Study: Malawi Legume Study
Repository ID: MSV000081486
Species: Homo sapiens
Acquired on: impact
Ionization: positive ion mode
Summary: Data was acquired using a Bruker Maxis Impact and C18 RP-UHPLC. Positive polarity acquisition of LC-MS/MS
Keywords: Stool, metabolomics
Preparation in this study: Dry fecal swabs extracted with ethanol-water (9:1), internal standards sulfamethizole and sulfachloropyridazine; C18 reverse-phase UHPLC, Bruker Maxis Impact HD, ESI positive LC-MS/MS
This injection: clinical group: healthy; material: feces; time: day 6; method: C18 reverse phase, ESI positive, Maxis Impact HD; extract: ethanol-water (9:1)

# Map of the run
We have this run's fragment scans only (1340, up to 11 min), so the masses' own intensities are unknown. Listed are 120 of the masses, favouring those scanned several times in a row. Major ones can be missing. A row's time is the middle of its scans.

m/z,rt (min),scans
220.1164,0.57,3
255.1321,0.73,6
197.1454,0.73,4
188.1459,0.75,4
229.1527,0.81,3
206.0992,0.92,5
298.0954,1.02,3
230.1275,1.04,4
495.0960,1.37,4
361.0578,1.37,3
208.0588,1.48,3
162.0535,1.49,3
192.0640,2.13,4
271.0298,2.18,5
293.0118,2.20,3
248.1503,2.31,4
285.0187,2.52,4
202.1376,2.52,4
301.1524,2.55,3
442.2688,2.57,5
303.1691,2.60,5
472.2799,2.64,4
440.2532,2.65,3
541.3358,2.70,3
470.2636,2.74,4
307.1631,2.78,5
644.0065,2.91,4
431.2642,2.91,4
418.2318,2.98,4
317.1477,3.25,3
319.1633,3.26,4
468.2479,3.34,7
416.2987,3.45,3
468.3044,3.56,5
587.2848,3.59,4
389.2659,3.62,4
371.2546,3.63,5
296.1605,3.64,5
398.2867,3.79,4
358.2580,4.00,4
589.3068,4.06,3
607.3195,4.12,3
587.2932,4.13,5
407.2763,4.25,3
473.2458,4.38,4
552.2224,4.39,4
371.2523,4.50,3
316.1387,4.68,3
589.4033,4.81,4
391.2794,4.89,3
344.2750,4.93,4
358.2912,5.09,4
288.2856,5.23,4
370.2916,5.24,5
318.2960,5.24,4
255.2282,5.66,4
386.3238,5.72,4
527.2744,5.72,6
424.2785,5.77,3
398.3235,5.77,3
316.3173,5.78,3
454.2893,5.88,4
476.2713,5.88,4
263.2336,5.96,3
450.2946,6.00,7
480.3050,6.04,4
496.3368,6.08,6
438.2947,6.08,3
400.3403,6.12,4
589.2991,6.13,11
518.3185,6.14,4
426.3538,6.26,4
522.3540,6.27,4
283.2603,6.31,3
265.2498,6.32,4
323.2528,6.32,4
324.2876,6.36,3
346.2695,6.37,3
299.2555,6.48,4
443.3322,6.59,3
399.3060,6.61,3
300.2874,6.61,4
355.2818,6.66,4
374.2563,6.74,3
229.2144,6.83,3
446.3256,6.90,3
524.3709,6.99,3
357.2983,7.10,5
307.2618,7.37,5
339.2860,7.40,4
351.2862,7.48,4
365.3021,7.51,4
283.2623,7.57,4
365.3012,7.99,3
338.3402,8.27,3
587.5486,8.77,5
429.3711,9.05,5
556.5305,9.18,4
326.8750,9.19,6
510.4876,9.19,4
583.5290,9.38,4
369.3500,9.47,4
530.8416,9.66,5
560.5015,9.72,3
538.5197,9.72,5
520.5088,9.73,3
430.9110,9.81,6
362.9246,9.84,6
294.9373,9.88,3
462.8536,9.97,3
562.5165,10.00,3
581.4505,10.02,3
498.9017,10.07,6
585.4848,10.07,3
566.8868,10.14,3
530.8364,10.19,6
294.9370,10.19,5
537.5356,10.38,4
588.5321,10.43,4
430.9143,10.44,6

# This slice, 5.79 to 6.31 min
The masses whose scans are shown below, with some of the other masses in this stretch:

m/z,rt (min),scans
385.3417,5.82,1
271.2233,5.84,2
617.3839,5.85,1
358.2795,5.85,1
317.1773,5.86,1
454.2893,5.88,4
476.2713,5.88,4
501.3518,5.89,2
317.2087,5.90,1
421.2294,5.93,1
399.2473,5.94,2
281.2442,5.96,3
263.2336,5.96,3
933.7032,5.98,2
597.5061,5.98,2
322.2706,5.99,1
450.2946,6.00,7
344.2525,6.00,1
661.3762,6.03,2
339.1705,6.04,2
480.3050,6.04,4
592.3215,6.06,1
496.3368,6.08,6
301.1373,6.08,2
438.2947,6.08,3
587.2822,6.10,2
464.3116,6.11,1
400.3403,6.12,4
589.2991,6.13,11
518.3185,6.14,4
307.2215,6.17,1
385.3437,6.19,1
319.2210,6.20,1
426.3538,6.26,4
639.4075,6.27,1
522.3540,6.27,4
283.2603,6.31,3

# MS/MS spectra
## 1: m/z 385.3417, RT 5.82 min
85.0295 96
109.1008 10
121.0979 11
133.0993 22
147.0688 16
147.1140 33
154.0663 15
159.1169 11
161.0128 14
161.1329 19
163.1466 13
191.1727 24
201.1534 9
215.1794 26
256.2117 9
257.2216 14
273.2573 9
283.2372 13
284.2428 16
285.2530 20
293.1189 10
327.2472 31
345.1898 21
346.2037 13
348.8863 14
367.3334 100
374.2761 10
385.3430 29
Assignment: Tentative formulas, best first: C22H45N2O3+, score 0.92. If right, neutral C22H44N2O3, [M+H]+. Under C22H45N2O3+: fragments: 367.3334 C22H43N2O2+, 285.2530 C16H33N2O2+, 283.2372 C16H31N2O2+, 273.2573 C20H33+, 257.2216 C14H29N2O2+, 161.1329 C12H17+, 159.1169 C12H15+, 147.1140 C6H15N2O2+, 121.0979 C4H13N2O2+, 109.1008 C8H13+, 85.0295 C4H5O2+. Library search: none.

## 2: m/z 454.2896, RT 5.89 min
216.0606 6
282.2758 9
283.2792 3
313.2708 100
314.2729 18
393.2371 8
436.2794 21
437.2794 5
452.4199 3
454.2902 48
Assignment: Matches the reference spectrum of LPE 16:0: C21H44NO7P, ion [M+H]+. Compound class: lysophosphatidylethanolamine.
Peak assignments:
- 393.2371 C19H38O6P+ loss of C2H7NO
- 436.2794 C21H43NO6P+ loss of H2O
- 454.2902 C21H45NO7P+ precursor

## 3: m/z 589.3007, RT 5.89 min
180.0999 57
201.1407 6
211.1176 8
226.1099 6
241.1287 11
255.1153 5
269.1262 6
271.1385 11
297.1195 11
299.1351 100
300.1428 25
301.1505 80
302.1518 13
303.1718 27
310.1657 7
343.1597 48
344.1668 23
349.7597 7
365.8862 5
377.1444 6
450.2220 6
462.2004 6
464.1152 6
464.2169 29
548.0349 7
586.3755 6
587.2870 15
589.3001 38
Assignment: C33H41N4O6+; most likely C33H40N4O6 as [M+H]+. No structure assigned. Likely class: Tetrapyrroles and derivatives.
Peak assignments:
- 241.1287 C10H17N4O3+
- 255.1153 C20H15+
- 271.1385 C11H19N4O4+
- 297.1195 C12H17N4O5+
- 299.1351 C12H19N4O5+
- 301.1505 C12H21N4O5+
- 303.1718 C17H23N2O3+
- 310.1657 C16H24NO5+
- 343.1597 C14H23N4O6+
- 344.1668 C23H22NO2+
- 377.1444 C17H21N4O6+
- 462.2004 C26H28N3O5+ loss of C7H13NO
- 464.2169 C26H30N3O5+ loss of C7H11NO
- 589.3001 C33H41N4O6+ precursor
Candidates for C33H40N4O6 [M+H]+, with the chance of each:
- C=CC1=C(C)C(Cc2[nH]c(Cc3[nH]c(CC4NC(=O)C(C)=C4C=C)c(C)c3CCC(=O)O)c(CCC(=O)O)c2C)NC1=O, p=21%
- not listed, p=79%

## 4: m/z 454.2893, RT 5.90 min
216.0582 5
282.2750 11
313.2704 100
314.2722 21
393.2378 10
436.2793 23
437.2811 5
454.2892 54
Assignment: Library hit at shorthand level: LPE 16:0 | C21H44NO7P | [M+H]+. The spectrum gives chain length, not branching or attachment site. Compound class: lysophosphatidylethanolamine.
Peak assignments:
- 393.2378 C19H38O6P+ loss of C2H7NO
- 436.2793 C21H43NO6P+ loss of H2O
- 454.2892 C21H45NO7P+ precursor

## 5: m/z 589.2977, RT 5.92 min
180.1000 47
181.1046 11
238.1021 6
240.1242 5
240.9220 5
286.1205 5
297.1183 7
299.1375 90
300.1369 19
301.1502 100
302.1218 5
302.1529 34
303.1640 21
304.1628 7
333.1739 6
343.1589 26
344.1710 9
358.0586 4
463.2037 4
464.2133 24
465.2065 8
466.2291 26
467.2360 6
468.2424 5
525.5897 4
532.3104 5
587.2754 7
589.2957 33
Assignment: C33H41N4O6+; most likely C33H40N4O6 as [M+H]+. No structure assigned. Likely class: Tetrapyrroles and derivatives.
Peak assignments:
- 238.1021 C7H16N3O6+
- 240.1242 C12H18NO4+
- 297.1183 C12H17N4O5+
- 301.1502 C12H21N4O5+
- 333.1739 C20H21N4O+
- 343.1589 C14H23N4O6+
- 463.2037 C30H27N2O3+
- 465.2065 C31H29O4+
- 467.2360 C30H31N2O3+ loss of C3H10N2O3
- 589.2957 C33H41N4O6+ precursor

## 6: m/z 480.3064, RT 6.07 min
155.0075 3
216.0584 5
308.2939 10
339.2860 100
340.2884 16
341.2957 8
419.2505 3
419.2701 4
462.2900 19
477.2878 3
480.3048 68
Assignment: Lipid: LPE 18:1 (C23H46NO7P, [M+H]+).
Peak assignments:
- 308.2939 C20H38NO+ loss of C3H9O6P
- 480.3048 C23H47NO7P+ precursor

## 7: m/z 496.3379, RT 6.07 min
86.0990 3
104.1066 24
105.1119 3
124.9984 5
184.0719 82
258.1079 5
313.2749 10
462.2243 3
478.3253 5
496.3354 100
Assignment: lysophosphatidylcholine; LPC 16:0; C24H50NO7P; [M+H]+.
Peak assignments:
- 104.1066 C5H14NO+
- 184.0719 C5H15NO4P+
- 313.2749 C19H37O3+ loss of C5H14NO4P
- 496.3354 C24H51NO7P+ precursor

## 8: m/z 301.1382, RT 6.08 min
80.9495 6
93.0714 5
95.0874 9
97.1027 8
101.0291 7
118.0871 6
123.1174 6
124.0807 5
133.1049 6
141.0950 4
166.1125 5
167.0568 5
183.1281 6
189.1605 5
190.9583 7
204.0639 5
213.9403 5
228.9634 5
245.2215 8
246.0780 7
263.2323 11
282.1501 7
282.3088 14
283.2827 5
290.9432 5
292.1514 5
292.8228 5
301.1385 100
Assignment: Low-mass fragments fit 123.1174 C9H15+, 118.0871 C5H12NO2+. No confident formula. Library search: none.

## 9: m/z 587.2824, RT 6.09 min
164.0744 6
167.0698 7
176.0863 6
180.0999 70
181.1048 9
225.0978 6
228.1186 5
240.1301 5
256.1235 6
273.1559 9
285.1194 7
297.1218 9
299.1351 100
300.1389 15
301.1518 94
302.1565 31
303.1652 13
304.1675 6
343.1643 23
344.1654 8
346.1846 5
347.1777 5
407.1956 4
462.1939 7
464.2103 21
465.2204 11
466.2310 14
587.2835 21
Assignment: C33H39N4O6+; most likely C33H38N4O6 as [M+H]+. No structure assigned. Likely class: Tetrapyrroles and derivatives.
Peak assignments:
- 167.0698 C9H11O3+
- 225.0978 C9H13N4O3+
- 228.1186 C6H18N3O6+
- 273.1559 C11H21N4O4+
- 285.1194 C11H17N4O5+
- 299.1351 C12H19N4O5+
- 301.1518 C12H21N4O5+
- 303.1652 C12H23N4O5+
- 343.1643 C19H23N2O4+
- 465.2204 C30H29N2O3+ loss of C3H10N2O3
- 466.2310 C26H32N3O5+ loss of C7H7NO
- 587.2835 C33H39N4O6+ precursor

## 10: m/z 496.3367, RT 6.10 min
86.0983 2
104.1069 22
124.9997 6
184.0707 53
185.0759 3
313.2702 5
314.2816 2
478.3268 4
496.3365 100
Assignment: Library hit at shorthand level: LPC 16:0 | C24H50NO7P | [M+H]+. The spectrum gives chain length, not branching or attachment site.
Peak assignments:
- 104.1069 C5H14NO+
- 124.9997 C2H6O4P+
- 478.3268 C24H49NO6P+ loss of H2O
- 496.3365 C24H51NO7P+ precursor

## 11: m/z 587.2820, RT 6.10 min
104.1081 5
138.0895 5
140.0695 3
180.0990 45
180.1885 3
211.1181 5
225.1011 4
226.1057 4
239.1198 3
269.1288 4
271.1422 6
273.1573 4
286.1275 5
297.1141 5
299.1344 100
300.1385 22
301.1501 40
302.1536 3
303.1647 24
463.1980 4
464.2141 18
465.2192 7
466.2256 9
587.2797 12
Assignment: C33H39N4O6+; most likely C33H38N4O6 as [M+H]+. No structure assigned. Likely class: Tetrapyrroles and derivatives.
Peak assignments:
- 104.1081 C5H14NO+
- 180.0990 C5H14N3O4+
- 269.1288 C16H17N2O2+
- 286.1275 C13H20NO6+
- 299.1344 C12H19N4O5+
- 301.1501 C12H21N4O5+
- 303.1647 C12H23N4O5+
- 463.1980 C25H27N4O5+ loss of C8H12O
- 587.2797 C33H39N4O6+ precursor

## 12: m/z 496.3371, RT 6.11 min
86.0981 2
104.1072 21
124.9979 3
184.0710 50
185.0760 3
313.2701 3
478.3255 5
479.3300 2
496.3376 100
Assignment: Lipid LPC 16:0 (C24H50NO7P, [M+H]+), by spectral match. Class: lysophosphatidylcholine.
Peak assignments:
- 104.1072 C5H14NO+
- 496.3376 C24H51NO7P+ precursor

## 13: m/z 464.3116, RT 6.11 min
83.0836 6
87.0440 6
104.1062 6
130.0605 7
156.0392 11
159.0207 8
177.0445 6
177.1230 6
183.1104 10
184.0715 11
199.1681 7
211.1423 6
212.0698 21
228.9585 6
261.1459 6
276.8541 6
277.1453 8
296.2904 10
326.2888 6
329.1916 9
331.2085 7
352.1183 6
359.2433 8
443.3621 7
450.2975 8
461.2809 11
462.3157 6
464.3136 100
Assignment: Low-mass fragments fit 104.1062 C5H14NO+, 87.0440 C4H7O2+. Commonly read as 104.1062 (choline), though other structures fit. No confident formula. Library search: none.

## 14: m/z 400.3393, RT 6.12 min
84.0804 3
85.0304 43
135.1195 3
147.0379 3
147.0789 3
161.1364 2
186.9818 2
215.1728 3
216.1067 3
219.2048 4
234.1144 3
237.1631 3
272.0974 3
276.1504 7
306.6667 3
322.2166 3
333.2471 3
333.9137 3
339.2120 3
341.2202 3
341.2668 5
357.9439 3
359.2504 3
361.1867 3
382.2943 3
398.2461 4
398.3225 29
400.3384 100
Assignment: Neutral losses: C3H9N to 341.2668. Low-mass fragments fit 84.0804 C5H10N+. No confident formula. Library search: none.

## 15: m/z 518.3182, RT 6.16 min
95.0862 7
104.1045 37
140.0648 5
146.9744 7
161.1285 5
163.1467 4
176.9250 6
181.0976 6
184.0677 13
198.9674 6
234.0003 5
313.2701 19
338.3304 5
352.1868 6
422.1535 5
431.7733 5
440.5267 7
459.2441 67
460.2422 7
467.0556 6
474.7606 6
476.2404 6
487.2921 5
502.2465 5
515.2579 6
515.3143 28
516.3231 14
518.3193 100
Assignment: Appears at about the same time as scan 7, and the two masses fit one molecule, C24H50NO7P, as [M+H]+ there and [M+Na]+ here. That would make the ion C24H50NNaO7P+.

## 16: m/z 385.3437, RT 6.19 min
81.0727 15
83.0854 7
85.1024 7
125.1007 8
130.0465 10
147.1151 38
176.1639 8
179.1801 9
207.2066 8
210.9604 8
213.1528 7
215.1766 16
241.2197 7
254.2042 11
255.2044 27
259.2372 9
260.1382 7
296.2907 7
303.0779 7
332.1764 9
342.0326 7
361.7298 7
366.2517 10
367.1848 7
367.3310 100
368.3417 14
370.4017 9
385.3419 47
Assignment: Ion formula probably C22H45N2O3+.
Peak assignments:
- 83.0854 C6H11+
- 85.1024 C6H13+
- 176.1639 C9H22NO2+
- 179.1801 C13H23+
- 215.1766 C11H23N2O2+ loss of C11H22O
- 259.2372 C14H31N2O2+ loss of C8H14O
- 367.3310 C22H43N2O2+ loss of H2O
- 385.3419 C22H45N2O3+ precursor

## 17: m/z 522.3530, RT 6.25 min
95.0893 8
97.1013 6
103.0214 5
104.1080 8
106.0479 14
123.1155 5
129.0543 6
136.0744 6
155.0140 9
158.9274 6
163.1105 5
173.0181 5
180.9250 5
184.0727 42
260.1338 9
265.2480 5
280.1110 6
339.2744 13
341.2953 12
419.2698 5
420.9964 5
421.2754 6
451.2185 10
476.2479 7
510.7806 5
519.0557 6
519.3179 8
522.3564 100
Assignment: [M+H]+ of LPC 18:1, C26H52NO7P (rule-based lipid annotation).
Peak assignments:
- 97.1013 C7H13+
- 104.1080 C5H14NO+
- 129.0543 C6H9O3+
- 184.0727 C5H15NO4P+
- 419.2698 C25H40O3P+
- 522.3564 C26H53NO7P+ precursor

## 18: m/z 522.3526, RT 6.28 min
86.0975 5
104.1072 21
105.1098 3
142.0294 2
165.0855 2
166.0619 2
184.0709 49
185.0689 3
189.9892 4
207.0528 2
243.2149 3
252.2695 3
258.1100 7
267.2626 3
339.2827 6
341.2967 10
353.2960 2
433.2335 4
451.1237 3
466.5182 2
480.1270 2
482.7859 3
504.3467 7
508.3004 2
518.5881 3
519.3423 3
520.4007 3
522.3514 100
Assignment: Ion formula probably C26H53NO7P+. Likely class: Glycerophospholipids.
Peak assignments:
- 86.0975 C5H12N+
- 104.1072 C5H14NO+
- 166.0619 C5H13NO3P+
- 189.9892 C5H5NO5P+
- 252.2695 C17H34N+
- 258.1100 C8H21NO6P+
- 504.3467 C26H51NO6P+ loss of H2O
- 522.3514 C26H53NO7P+ precursor

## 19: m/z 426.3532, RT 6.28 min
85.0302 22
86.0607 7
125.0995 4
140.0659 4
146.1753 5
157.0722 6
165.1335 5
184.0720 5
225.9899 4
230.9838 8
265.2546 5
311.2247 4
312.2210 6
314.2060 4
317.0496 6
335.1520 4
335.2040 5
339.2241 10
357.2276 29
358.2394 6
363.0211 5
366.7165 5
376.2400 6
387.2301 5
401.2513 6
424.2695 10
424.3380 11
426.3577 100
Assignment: Low-mass fragments fit 86.0607 C4H8NO+. No confident formula. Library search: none.

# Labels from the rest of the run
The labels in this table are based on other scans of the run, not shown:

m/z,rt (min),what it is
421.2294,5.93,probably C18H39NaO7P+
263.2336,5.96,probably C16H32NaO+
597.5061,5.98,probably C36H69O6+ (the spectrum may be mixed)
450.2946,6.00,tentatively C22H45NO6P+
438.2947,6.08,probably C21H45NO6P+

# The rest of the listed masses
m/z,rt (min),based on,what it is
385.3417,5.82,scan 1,not assigned
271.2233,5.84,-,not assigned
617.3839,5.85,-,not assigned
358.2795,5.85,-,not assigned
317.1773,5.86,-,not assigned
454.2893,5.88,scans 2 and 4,"putatively LPE 16:0, C21H44NO7P [M+H]+"
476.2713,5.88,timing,probably [M+Na]+ of the molecule that gives 454.2893 (putatively LPE 16:0)
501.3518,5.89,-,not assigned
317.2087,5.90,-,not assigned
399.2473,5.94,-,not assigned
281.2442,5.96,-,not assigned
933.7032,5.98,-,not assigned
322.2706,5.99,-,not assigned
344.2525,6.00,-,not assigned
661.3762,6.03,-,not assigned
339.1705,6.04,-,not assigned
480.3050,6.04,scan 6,"LPE 18:1, C23H46NO7P [M+H]+"
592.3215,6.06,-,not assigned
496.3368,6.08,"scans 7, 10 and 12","LPC 16:0, C24H50NO7P [M+H]+"
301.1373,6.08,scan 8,not assigned
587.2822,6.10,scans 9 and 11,probably C33H38N4O6 [M+H]+
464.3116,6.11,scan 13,not assigned
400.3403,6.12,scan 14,not assigned
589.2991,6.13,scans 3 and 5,probably C33H40N4O6 [M+H]+
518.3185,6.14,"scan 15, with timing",probably [M+Na]+ of the molecule that gives 496.3368 (LPC 16:0)
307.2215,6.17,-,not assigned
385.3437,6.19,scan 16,tentatively C22H45N2O3+
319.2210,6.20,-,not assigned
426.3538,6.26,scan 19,not assigned
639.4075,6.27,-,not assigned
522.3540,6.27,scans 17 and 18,"LPC 18:1, C26H52NO7P [M+H]+"
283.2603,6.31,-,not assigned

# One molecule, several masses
- At 5.88 min, 2 masses probably come from one molecule, putatively LPE 16:0 (C21H44NO7P): 454.2893 [M+H]+ and 476.2713 [M+Na]+.
- At 6.08 min, 2 masses probably come from one molecule, LPC 16:0 (C24H50NO7P): 496.3368 [M+H]+ and 518.3185 [M+Na]+.